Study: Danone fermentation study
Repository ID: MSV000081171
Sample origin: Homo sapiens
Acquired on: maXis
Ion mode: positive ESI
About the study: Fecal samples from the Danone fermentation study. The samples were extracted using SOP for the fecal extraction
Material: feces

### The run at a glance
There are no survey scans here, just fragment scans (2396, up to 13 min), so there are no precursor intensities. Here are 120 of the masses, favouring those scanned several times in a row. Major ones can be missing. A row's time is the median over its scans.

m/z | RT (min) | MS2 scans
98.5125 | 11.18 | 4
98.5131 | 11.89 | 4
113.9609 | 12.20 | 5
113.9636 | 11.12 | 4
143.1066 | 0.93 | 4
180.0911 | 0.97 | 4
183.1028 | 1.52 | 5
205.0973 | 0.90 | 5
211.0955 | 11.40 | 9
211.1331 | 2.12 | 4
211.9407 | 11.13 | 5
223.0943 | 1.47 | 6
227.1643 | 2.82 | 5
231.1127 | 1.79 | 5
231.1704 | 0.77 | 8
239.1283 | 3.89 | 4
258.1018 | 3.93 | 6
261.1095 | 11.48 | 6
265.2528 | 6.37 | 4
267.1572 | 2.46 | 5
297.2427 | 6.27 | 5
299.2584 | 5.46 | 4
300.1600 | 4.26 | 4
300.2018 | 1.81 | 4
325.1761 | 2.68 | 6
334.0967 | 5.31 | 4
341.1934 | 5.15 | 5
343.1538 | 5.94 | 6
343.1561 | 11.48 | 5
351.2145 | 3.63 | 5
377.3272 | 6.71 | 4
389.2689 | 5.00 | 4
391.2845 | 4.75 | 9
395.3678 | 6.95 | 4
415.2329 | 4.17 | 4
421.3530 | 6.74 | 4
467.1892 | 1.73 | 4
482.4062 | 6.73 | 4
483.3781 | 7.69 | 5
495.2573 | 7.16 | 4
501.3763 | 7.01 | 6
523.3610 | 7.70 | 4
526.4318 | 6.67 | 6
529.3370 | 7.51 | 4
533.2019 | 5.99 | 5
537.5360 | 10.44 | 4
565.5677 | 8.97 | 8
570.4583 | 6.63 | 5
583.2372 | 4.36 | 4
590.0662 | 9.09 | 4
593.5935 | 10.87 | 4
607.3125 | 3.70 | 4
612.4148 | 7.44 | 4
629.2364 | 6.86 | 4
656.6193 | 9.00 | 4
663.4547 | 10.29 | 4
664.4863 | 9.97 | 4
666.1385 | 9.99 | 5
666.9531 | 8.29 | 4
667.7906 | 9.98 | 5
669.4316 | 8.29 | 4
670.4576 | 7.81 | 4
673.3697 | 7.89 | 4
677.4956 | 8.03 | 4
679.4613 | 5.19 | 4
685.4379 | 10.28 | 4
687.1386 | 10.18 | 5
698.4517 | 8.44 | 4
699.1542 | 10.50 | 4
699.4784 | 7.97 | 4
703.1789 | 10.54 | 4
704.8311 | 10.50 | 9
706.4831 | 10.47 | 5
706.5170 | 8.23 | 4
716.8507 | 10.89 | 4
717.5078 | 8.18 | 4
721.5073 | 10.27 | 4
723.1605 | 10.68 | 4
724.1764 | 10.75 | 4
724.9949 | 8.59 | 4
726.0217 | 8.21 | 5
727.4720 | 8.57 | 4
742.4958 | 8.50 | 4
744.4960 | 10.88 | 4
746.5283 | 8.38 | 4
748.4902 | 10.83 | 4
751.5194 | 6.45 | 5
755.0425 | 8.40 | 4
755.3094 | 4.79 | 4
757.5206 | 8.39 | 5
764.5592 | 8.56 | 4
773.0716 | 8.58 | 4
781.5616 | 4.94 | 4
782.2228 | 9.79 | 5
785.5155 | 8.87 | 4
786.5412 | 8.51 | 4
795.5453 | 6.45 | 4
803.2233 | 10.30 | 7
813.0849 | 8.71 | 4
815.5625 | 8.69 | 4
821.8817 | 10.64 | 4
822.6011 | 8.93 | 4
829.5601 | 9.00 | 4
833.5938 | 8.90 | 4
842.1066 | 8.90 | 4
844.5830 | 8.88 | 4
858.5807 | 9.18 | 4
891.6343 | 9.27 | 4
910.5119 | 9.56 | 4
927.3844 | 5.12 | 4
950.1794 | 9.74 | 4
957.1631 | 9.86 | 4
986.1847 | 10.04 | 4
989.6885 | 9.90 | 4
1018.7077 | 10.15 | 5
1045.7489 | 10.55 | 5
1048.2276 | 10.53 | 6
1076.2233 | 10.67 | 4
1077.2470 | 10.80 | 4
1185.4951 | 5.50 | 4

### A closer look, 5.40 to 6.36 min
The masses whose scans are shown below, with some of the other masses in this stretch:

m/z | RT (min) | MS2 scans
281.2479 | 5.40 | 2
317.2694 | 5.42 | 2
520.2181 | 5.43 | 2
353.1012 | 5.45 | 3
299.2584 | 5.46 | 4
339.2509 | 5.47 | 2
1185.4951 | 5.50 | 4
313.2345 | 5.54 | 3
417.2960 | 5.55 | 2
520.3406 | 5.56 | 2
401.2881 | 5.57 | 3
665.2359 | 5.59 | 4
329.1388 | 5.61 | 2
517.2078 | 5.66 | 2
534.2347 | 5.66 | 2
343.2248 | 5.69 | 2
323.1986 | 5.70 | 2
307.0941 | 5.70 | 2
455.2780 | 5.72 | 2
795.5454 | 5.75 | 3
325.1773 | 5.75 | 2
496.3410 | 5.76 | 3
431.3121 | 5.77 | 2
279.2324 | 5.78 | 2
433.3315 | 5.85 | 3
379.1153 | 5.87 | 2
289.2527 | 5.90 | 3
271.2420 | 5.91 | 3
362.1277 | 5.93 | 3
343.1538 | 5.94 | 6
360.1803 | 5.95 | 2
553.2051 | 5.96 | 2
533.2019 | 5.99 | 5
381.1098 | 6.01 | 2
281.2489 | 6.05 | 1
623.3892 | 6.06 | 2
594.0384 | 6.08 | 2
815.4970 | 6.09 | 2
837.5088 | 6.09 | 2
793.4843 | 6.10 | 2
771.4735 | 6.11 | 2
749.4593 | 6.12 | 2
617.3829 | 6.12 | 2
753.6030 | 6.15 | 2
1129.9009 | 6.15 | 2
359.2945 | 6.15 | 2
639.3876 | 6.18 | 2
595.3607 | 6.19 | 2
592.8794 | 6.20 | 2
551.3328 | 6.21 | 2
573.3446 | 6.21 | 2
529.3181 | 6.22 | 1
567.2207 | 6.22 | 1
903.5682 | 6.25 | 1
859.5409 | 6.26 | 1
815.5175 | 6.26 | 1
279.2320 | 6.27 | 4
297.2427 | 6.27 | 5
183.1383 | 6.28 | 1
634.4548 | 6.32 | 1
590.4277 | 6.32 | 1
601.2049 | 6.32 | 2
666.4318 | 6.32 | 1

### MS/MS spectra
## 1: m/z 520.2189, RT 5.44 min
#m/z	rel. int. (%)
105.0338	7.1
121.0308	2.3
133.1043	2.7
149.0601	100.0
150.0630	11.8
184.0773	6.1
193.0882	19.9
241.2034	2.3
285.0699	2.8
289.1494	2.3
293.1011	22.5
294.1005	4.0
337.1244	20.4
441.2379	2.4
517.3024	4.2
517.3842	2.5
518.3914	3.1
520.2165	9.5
Ion C26H34NO10+, likely [M+NH4]+ of C26H30O10; structure open. Confidence 0.93. Likely class: Benzene and substituted derivatives.
Possible structures for C26H30O10 [M+NH4]+ (probability):
  O=C(CCC(=O)OCCOCCOC(=O)c1ccccc1)OCCOCCOC(=O)c1ccccc1 (in silico) 23%
  other 77%
Assigned peaks:
  520.2165 = C26H34NO10+ (precursor)
  293.1011 = C15H17O6+
  193.0882 = C14H11N+•
  149.0601 = C9H9O2+
  105.0338 = C7H5O+

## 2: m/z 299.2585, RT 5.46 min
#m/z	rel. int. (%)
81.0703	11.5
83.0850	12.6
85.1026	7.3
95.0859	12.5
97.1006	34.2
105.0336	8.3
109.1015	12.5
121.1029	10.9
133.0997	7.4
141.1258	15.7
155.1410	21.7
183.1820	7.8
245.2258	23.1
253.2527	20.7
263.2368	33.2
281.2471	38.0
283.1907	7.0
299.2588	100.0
Ion formula C18H35O3+; adduct and structure open. Confidence 1.00.
Assigned peaks:
  299.2588 = C18H35O3+ (precursor)
  281.2471 = C18H33O2+ (loss of H2O)
  263.2368 = C18H31O+ (loss of 2 H2O)
  253.2527 = C17H33O+ (loss of CH2O2)
  245.2258 = C18H29+ (loss of 3 H2O)
  109.1015 = C8H13+
  97.1006 = C7H13+
  95.0859 = C7H11+
  83.0850 = C6H11+
  81.0703 = C6H9+

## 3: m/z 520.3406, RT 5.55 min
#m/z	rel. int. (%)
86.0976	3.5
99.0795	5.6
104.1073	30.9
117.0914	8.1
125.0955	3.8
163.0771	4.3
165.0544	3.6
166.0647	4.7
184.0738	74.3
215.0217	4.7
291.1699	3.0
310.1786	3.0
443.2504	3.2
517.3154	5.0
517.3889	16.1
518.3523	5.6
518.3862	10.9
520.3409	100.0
LPC 18:2, C26H50NO7P, [M+H]+; lysophosphatidylcholine by its class-specific fragments.
Assigned peaks:
  520.3409 = C26H51NO7P+ (precursor)
  310.1786 = C13H29NO5P+
  184.0738 = C5H15NO4P+
  166.0647 = C12H8N+
  165.0544 = C9H9O3+
  125.0955 = C8H13O+
  117.0914 = C6H13O2+
  104.1073 = C5H14NO+
  99.0795 = C6H11O+

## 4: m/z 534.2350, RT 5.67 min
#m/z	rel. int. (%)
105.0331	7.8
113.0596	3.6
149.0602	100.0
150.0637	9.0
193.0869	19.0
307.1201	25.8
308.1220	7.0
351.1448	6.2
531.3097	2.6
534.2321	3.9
Ion formula C27H36NO10+; adduct and structure open. Confidence 0.98. Likely class: Benzene and substituted derivatives.
Assigned peaks:
  534.2321 = C27H36NO10+ (precursor)
  351.1448 = C18H23O7+
  307.1201 = C19H17NO3+•
  149.0602 = C9H9O2+
  105.0331 = C7H5O+

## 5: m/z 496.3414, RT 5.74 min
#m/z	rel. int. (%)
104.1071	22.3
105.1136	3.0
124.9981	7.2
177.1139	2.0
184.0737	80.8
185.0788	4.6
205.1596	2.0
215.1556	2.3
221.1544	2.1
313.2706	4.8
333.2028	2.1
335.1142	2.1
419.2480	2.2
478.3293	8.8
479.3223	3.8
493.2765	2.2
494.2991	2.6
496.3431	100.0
lysophosphatidylcholine; LPC 16:0; C24H50NO7P; [M+H]+.
Assigned peaks:
  496.3431 = C24H51NO7P+ (precursor)
  478.3293 = C24H49NO6P+ (loss of H2O)
  184.0737 = C5H15NO4P+
  104.1071 = C5H14NO+

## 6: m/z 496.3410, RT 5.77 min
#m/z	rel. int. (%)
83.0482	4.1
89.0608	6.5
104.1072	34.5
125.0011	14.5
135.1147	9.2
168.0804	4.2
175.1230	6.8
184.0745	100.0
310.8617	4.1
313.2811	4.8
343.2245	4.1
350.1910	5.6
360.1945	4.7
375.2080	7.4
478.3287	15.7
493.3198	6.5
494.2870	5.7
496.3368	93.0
[M+H]+ of LPC 16:0, C24H50NO7P (rule-based lipid annotation). Branching and the place of the chain on the backbone are not determined.
Assigned peaks:
  496.3368 = C24H51NO7P+ (precursor)
  478.3287 = C24H49NO6P+ (loss of H2O)
  343.2245 = C15H36O6P+
  168.0804 = C12H10N+
  104.1072 = C5H14NO+
  83.0482 = C5H7O+

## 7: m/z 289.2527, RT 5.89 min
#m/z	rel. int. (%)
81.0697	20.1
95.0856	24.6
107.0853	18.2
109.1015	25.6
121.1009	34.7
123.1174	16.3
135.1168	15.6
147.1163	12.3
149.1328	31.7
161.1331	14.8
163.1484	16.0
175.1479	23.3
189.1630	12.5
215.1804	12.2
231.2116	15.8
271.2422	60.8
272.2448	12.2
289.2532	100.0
Ion formula C20H33O+; adduct and structure open. Confidence 1.00.
Assigned peaks:
  289.2532 = C20H33O+ (precursor)
  271.2422 = C20H31+ (loss of H2O)
  189.1630 = C14H21+
  175.1479 = C13H19+
  163.1484 = C12H19+
  161.1331 = C12H17+
  149.1328 = C11H17+
  147.1163 = C11H15+
  135.1168 = C10H15+
  123.1174 = C9H15+
  121.1009 = C9H13+
  109.1015 = C8H13+
  107.0853 = C8H11+
  95.0856 = C7H11+
  81.0697 = C6H9+

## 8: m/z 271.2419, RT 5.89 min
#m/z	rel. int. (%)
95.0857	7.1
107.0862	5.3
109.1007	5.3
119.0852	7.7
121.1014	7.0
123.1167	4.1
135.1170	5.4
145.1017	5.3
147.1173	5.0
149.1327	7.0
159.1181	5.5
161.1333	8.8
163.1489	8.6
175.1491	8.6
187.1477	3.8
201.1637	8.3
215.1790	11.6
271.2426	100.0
Ion formula C20H31+; adduct and structure open. Confidence 1.00.
Assigned peaks:
  271.2426 = C20H31+ (precursor)
  215.1790 = C16H23+ (loss of C4H8)
  201.1637 = C15H21+ (loss of C5H10)
  187.1477 = C14H19+ (loss of C6H12)
  163.1489 = C12H19+
  149.1327 = C11H17+
  147.1173 = C11H15+
  145.1017 = C11H13+
  135.1170 = C10H15+
  123.1167 = C9H15+
  121.1014 = C9H13+
  119.0852 = C9H11+
  109.1007 = C8H13+
  107.0862 = C8H11+
  95.0857 = C7H11+

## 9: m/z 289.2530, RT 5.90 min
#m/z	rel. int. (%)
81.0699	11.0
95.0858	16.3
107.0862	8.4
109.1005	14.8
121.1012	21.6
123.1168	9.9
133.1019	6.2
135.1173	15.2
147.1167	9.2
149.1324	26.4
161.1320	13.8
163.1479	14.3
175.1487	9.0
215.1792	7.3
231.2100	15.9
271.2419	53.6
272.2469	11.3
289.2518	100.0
Ion formula C20H33O+; adduct and structure open. Confidence 1.00.
Assigned peaks:
  289.2518 = C20H33O+ (precursor)
  271.2419 = C20H31+ (loss of H2O)
  231.2100 = C17H27+ (loss of C3H6O)
  215.1792 = C16H23+ (loss of C4H10O)
  175.1487 = C13H19+
  163.1479 = C12H19+
  161.1320 = C12H17+
  149.1324 = C11H17+
  147.1167 = C11H15+
  135.1173 = C10H15+
  133.1019 = C10H13+
  123.1168 = C9H15+
  121.1012 = C9H13+
  109.1005 = C8H13+
  107.0862 = C8H11+
  95.0858 = C7H11+
  81.0699 = C6H9+

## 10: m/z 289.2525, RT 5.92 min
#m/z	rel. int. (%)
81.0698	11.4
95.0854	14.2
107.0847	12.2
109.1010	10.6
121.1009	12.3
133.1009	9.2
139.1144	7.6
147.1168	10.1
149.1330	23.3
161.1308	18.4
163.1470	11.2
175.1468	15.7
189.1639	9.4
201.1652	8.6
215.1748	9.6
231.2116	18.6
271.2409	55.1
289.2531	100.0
Ion formula C20H33O+; adduct and structure open. Confidence 1.00. Likely class: Prenol lipids.
Assigned peaks:
  289.2531 = C20H33O+ (precursor)
  271.2409 = C20H31+ (loss of H2O)
  189.1639 = C14H21+
  149.1330 = C11H17+
  147.1168 = C11H15+
  133.1009 = C10H13+
  121.1009 = C9H13+
  109.1010 = C8H13+
  107.0847 = C8H11+
  95.0854 = C7H11+
  81.0698 = C6H9+

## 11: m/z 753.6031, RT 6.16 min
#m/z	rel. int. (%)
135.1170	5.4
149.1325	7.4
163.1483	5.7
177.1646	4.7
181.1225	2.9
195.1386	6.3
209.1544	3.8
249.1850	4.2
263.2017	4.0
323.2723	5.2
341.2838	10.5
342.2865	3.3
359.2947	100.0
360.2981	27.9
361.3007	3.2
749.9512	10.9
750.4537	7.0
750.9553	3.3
Ion formula C48H81O6+; adduct and structure open. Confidence 1.00. Likely class: Steroids and steroid derivatives.
Assigned peaks:
  359.2947 = C24H39O2+
  341.2838 = C24H37O+
  323.2723 = C24H35+
  249.1850 = C16H25O2+
  195.1386 = C12H19O2+
  177.1646 = C13H21+
  163.1483 = C12H19+
  149.1325 = C11H17+
  135.1170 = C10H15+

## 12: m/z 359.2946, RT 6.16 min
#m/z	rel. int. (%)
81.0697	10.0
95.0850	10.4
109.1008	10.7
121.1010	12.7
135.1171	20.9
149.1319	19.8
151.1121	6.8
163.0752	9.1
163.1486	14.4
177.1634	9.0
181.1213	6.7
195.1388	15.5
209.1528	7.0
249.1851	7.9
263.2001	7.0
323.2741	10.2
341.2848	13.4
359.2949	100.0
Ion formula C24H39O2+; adduct and structure open. Confidence 1.00. Likely class: Steroids and steroid derivatives.
Assigned peaks:
  359.2949 = C24H39O2+ (precursor)
  341.2848 = C24H37O+ (loss of H2O)
  323.2741 = C24H35+ (loss of 2 H2O)
  263.2001 = C17H27O2+ (loss of C7H12)
  249.1851 = C16H25O2+
  209.1528 = C13H21O2+
  195.1388 = C12H19O2+
  181.1213 = C11H17O2+
  177.1634 = C13H21+
  163.1486 = C12H19+
  163.0752 = C10H11O2+
  151.1121 = C10H15O+
  149.1319 = C11H17+
  135.1171 = C10H15+
  121.1010 = C9H13+
  109.1008 = C8H13+
  95.0850 = C7H11+
  81.0697 = C6H9+

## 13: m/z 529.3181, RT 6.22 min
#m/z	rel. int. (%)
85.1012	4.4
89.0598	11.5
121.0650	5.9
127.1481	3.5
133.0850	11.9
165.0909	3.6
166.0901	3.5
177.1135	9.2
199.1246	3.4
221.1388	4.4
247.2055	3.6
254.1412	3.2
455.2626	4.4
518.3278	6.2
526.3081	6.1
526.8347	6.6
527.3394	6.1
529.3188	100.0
By mass alone: 127.1481 C9H19+, 121.0650 C8H9O+, 89.0598 C4H9O2+, 85.1012 C6H13+. Often a marker: 89.0598 (polyethylene glycol unit); isomers are possible.

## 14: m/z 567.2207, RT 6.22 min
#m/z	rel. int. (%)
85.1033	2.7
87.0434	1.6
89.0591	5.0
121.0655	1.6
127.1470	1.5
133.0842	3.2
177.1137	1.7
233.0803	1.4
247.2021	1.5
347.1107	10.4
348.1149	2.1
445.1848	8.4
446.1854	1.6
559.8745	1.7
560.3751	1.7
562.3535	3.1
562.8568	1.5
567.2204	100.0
Tentatively 10-Deacetylbaccatin III, CC(=O)OC12COC1CC(O)C1(C)C(=O)C(O)C3=C(C)C(O)CC(O)(C(OC(=O)c4ccccc4)C21)C3(C)C (C29H36O10, [M+Na]+). Confidence 0.51.
Possible structures for C29H36O10 [M+Na]+ (probability):
  10-Deacetylbaccatin III, CC(=O)OC12COC1CC(O)C1(C)C(=O)C(O)C3=C(C)C(O)CC(O)(C(OC(=O)c4ccccc4)C21)C3(C)C 51%
  C=C(C)C12OC3(C)OC1C1C(O)C(C)(O)C(O)C4(O)C(O)C(C)=CC4C1(O3)C(C)C2OC(=O)c1ccccc1 5%
  other 44%
Assigned peaks:
  567.2204 = C29H36NaO10+ (precursor)
  445.1848 = C24H29O8+
  347.1107 = C16H20NaO7+
  247.2021 = C15H28NaO+
  233.0803 = C13H13O4+
  121.0655 = C8H9O+
  89.0591 = C4H9O2+
  87.0434 = C4H7O2+

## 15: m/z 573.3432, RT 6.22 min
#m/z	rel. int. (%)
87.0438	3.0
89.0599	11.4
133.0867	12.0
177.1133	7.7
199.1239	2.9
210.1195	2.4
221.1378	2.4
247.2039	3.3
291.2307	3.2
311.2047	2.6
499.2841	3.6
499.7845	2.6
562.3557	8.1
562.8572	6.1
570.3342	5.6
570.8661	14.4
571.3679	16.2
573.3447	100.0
By mass alone: 89.0599 C4H9O2+, 87.0438 C4H7O2+. Often a marker: 89.0599 (polyethylene glycol unit); isomers are possible.

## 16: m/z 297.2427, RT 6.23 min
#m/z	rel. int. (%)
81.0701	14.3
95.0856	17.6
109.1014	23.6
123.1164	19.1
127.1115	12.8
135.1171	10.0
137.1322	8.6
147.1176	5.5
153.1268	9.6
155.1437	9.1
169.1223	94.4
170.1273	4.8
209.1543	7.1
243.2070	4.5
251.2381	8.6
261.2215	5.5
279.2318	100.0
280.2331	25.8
Ion formula C18H33O3+; adduct and structure open. Confidence 1.00.
Assigned peaks:
  279.2318 = C18H31O2+ (loss of H2O)
  261.2215 = C18H29O+ (loss of 2 H2O)
  209.1543 = C13H21O2+ (loss of C5H12O)
  169.1223 = C10H17O2+
  155.1437 = C10H19O+
  153.1268 = C10H17O+
  147.1176 = C11H15+
  137.1322 = C10H17+
  135.1171 = C10H15+
  127.1115 = C8H15O+
  123.1164 = C9H15+
  109.1014 = C8H13+
  95.0856 = C7H11+
  81.0701 = C6H9+

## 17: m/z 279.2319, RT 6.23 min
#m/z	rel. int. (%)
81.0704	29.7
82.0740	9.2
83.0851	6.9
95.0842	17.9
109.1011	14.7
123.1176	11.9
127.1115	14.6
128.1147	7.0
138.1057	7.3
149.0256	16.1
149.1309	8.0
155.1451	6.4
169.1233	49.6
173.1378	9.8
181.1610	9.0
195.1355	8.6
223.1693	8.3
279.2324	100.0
Ion formula C18H31O2+; adduct and structure open.

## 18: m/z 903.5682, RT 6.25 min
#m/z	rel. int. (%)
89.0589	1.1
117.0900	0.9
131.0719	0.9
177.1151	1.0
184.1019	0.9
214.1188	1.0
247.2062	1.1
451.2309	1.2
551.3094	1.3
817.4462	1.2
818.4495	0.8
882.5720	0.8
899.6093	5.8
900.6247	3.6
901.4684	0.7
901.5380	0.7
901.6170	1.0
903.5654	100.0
Tentative composition C45H84NaO16+. Another ion of the same compound would help confirm this.

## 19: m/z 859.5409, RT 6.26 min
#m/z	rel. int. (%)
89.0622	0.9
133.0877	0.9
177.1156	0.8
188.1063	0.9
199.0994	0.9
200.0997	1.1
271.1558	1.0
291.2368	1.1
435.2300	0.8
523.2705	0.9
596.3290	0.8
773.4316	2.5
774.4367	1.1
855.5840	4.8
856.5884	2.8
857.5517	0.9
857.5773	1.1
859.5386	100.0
Tentative composition C43H80NaO15+. A better scan would help confirm this.

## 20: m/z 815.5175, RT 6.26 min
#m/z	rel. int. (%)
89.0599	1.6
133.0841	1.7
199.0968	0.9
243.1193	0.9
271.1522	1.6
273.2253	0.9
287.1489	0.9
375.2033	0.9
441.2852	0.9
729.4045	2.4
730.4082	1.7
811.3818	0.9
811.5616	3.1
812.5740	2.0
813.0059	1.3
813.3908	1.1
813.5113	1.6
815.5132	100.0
By mass alone: 89.0599 C4H9O2+. Often a marker: 89.0599 (polyethylene glycol unit); isomers are possible.

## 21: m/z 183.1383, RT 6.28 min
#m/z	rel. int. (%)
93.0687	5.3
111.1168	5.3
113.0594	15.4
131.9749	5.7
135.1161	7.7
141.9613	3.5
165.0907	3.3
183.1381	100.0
Ion C11H19O2+, likely [M+H]+ of C11H18O2; structure open. Confidence 0.71.
Possible structures for C11H18O2 [M+H]+ (probability):
  3-methyl-2-pentoxycyclopent-2-en-1-one, CCCCCOC1=C(C)CCC1=O 11%
  1-methyl-5-propan-2-yl-2,4-dioxabicyclo[3.2.2]non-6-ene, CC(C)C12C=CC(C)(CC1)OCO2 4%
  6-hexyl-3,4-dihydropyran-2-one, CCCCCCC1=CCCC(=O)O1 3%
  other 82%
Assigned peaks:
  183.1381 = C11H19O2+ (precursor)
  135.1161 = C10H15+ (loss of CH4O2)
  113.0594 = C6H9O2+ (loss of C5H10)
  111.1168 = C8H15+ (loss of C3H4O2)

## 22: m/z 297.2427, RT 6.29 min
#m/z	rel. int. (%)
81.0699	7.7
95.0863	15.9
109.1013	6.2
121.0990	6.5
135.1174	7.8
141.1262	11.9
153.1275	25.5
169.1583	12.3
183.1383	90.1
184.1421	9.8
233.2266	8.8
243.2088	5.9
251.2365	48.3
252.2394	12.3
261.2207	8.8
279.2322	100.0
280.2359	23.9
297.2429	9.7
Ion formula C18H33O3+; adduct and structure open. Confidence 1.00.
Assigned peaks:
  297.2429 = C18H33O3+ (precursor)
  279.2322 = C18H31O2+ (loss of H2O)
  261.2207 = C18H29O+ (loss of 2 H2O)
  251.2365 = C17H31O+ (loss of CH2O2)
  233.2266 = C17H29+ (loss of CH2O2 + H2O)
  183.1383 = C11H19O2+
  169.1583 = C11H21O+
  153.1275 = C10H17O+
  135.1174 = C10H15+
  109.1013 = C8H13+
  95.0863 = C7H11+
  81.0699 = C6H9+

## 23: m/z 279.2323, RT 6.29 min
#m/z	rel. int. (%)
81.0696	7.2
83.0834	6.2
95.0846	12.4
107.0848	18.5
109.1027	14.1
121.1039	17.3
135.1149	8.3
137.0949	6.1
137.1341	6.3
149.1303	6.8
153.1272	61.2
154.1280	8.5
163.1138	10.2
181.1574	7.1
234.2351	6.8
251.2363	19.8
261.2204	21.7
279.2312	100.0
Ion formula C18H31O2+; adduct and structure open. Confidence 0.98.
Assigned peaks:
  279.2312 = C18H31O2+ (precursor)
  261.2204 = C18H29O+ (loss of H2O)
  251.2363 = C17H31O+ (loss of CO)
  153.1272 = C10H17O+
  107.0848 = C8H11+
  95.0846 = C7H11+
  81.0696 = C6H9+

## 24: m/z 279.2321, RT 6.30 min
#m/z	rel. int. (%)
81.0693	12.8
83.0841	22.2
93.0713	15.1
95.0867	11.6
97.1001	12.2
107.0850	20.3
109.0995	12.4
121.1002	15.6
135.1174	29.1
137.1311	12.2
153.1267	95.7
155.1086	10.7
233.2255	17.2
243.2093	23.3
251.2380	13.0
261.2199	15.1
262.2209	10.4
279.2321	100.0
Ion formula C18H31O2+; adduct and structure open. Confidence 1.00.
Assigned peaks:
  279.2321 = C18H31O2+ (precursor)
  233.2255 = C17H29+ (loss of CH2O2)
  153.1267 = C10H17O+
  135.1174 = C10H15+
  121.1002 = C9H13+
  107.0850 = C8H11+
  97.1001 = C7H13+
  81.0693 = C6H9+

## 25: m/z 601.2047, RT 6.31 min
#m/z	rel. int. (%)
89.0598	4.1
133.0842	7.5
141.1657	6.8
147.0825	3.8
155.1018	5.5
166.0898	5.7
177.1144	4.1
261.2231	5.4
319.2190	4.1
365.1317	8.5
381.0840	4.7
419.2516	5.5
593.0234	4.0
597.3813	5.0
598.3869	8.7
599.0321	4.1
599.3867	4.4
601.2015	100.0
Tentative composition C32H34NaO10+. A better scan would help confirm this.

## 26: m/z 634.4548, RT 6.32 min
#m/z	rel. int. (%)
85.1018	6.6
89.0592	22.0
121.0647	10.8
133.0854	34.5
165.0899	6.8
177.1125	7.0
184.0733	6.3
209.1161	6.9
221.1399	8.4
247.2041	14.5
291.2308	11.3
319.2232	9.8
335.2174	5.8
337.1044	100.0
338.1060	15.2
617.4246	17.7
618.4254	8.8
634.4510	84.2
Tentative composition C33H64NO10+. A better scan would help confirm this.

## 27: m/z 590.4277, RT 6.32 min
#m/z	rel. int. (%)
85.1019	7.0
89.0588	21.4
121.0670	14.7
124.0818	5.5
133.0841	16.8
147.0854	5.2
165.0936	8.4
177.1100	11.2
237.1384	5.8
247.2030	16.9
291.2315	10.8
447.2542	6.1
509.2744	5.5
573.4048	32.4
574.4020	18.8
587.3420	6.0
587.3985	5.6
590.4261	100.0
Tentative composition C31H60NO9+. A better scan would help confirm this.

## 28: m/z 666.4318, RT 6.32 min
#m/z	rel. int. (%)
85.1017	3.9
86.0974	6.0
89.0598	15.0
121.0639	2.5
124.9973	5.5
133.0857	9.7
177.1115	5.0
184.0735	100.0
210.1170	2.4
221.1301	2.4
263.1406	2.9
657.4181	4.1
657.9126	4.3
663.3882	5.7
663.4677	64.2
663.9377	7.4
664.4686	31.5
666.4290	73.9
By mass alone: 133.0857 C6H13O3+, 89.0598 C4H9O2+. Often a marker: 89.0598 (polyethylene glycol unit); isomers are possible.

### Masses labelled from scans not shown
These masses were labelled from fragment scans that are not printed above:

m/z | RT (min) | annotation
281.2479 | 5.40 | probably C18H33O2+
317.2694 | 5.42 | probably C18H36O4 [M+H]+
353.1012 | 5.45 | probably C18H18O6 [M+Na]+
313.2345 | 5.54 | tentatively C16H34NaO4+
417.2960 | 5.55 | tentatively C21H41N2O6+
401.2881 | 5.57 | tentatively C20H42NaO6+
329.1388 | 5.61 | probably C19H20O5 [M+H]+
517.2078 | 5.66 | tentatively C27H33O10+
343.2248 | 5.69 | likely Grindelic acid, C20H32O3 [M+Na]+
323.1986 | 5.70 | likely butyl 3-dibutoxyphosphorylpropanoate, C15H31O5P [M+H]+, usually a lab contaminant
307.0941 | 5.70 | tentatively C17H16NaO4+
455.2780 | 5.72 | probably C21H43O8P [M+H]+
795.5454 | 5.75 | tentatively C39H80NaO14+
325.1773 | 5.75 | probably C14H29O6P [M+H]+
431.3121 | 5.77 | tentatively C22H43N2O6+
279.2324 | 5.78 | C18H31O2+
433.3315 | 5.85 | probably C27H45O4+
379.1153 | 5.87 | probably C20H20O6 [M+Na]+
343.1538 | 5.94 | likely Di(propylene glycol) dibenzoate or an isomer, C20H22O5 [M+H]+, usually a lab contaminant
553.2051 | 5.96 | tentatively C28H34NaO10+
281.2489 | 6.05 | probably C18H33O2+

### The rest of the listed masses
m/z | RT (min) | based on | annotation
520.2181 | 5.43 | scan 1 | probably C26H30O10 [M+NH4]+
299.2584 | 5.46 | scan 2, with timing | probably [M+H-H2O]+ of the molecule that gives 317.2694 (C18H36O4)
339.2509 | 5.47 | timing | probably [M+Na]+ of the molecule that gives 317.2694 (C18H36O4)
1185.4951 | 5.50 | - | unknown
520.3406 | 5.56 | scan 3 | LPC 18:2, C26H50NO7P [M+H]+
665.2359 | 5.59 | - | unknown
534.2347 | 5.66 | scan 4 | C27H36NO10+
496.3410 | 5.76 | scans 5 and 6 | LPC 16:0, C24H50NO7P [M+H]+
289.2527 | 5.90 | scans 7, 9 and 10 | C20H33O+
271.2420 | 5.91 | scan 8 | C20H31+
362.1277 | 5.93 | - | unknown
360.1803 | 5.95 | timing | probably [M+NH4]+ of the molecule that gives 343.1538 (likely Di(propylene glycol) dibenzoate or an isomer), usually a lab contaminant
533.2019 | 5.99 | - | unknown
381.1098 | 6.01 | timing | probably [M+K]+ of the molecule that gives 343.1538 (likely Di(propylene glycol) dibenzoate or an isomer), usually a lab contaminant
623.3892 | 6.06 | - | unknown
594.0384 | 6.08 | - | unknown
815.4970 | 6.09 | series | probably an ethoxylated polymer, in a series 44.026 Da apart in neutral mass
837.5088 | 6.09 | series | probably an ethoxylated polymer, in a series 44.026 Da apart in neutral mass
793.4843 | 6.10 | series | probably an ethoxylated polymer, in a series 44.026 Da apart in neutral mass
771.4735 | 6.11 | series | probably an ethoxylated polymer, in a series 44.026 Da apart in neutral mass
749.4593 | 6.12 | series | probably an ethoxylated polymer, in a series 44.026 Da apart in neutral mass
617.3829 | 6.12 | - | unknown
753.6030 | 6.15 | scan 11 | C48H81O6+
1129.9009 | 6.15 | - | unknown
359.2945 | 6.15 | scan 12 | C24H39O2+
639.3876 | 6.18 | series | probably an ethoxylated polymer, in a series 44.026 Da apart in neutral mass
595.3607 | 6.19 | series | probably an ethoxylated polymer, in a series 44.026 Da apart in neutral mass
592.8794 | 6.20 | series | probably an ethoxylated polymer, in a series 44.026 Da apart in neutral mass
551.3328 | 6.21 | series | probably an ethoxylated polymer, in a series 44.026 Da apart in neutral mass
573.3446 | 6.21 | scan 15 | unknown
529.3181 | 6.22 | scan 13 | unknown
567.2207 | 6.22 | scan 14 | tentatively 10-Deacetylbaccatin III, C29H36O10 [M+Na]+
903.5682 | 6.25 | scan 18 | tentatively C45H84NaO16+
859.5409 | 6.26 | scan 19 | tentatively C43H80NaO15+
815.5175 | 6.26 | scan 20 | unknown
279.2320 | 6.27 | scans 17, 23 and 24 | probably C18H31O2+
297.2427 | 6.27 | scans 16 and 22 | C18H33O3+
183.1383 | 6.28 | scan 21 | probably C11H18O2 [M+H]+
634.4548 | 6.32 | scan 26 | tentatively C33H64NO10+
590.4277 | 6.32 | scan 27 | tentatively C31H60NO9+
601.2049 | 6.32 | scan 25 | tentatively C32H34NaO10+
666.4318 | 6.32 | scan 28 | unknown

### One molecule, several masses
- At 5.42 min, 3 masses probably come from one molecule, C18H36O4: 317.2694 [M+H]+, 339.2509 [M+Na]+ and 299.2584 [M+H-H2O]+.
- At 5.94 min, 3 masses probably come from one molecule, likely Di(propylene glycol) dibenzoate or an isomer (C20H22O5), usually a lab contaminant: 343.1538 [M+H]+, 360.1803 [M+NH4]+ and 381.1098 [M+K]+.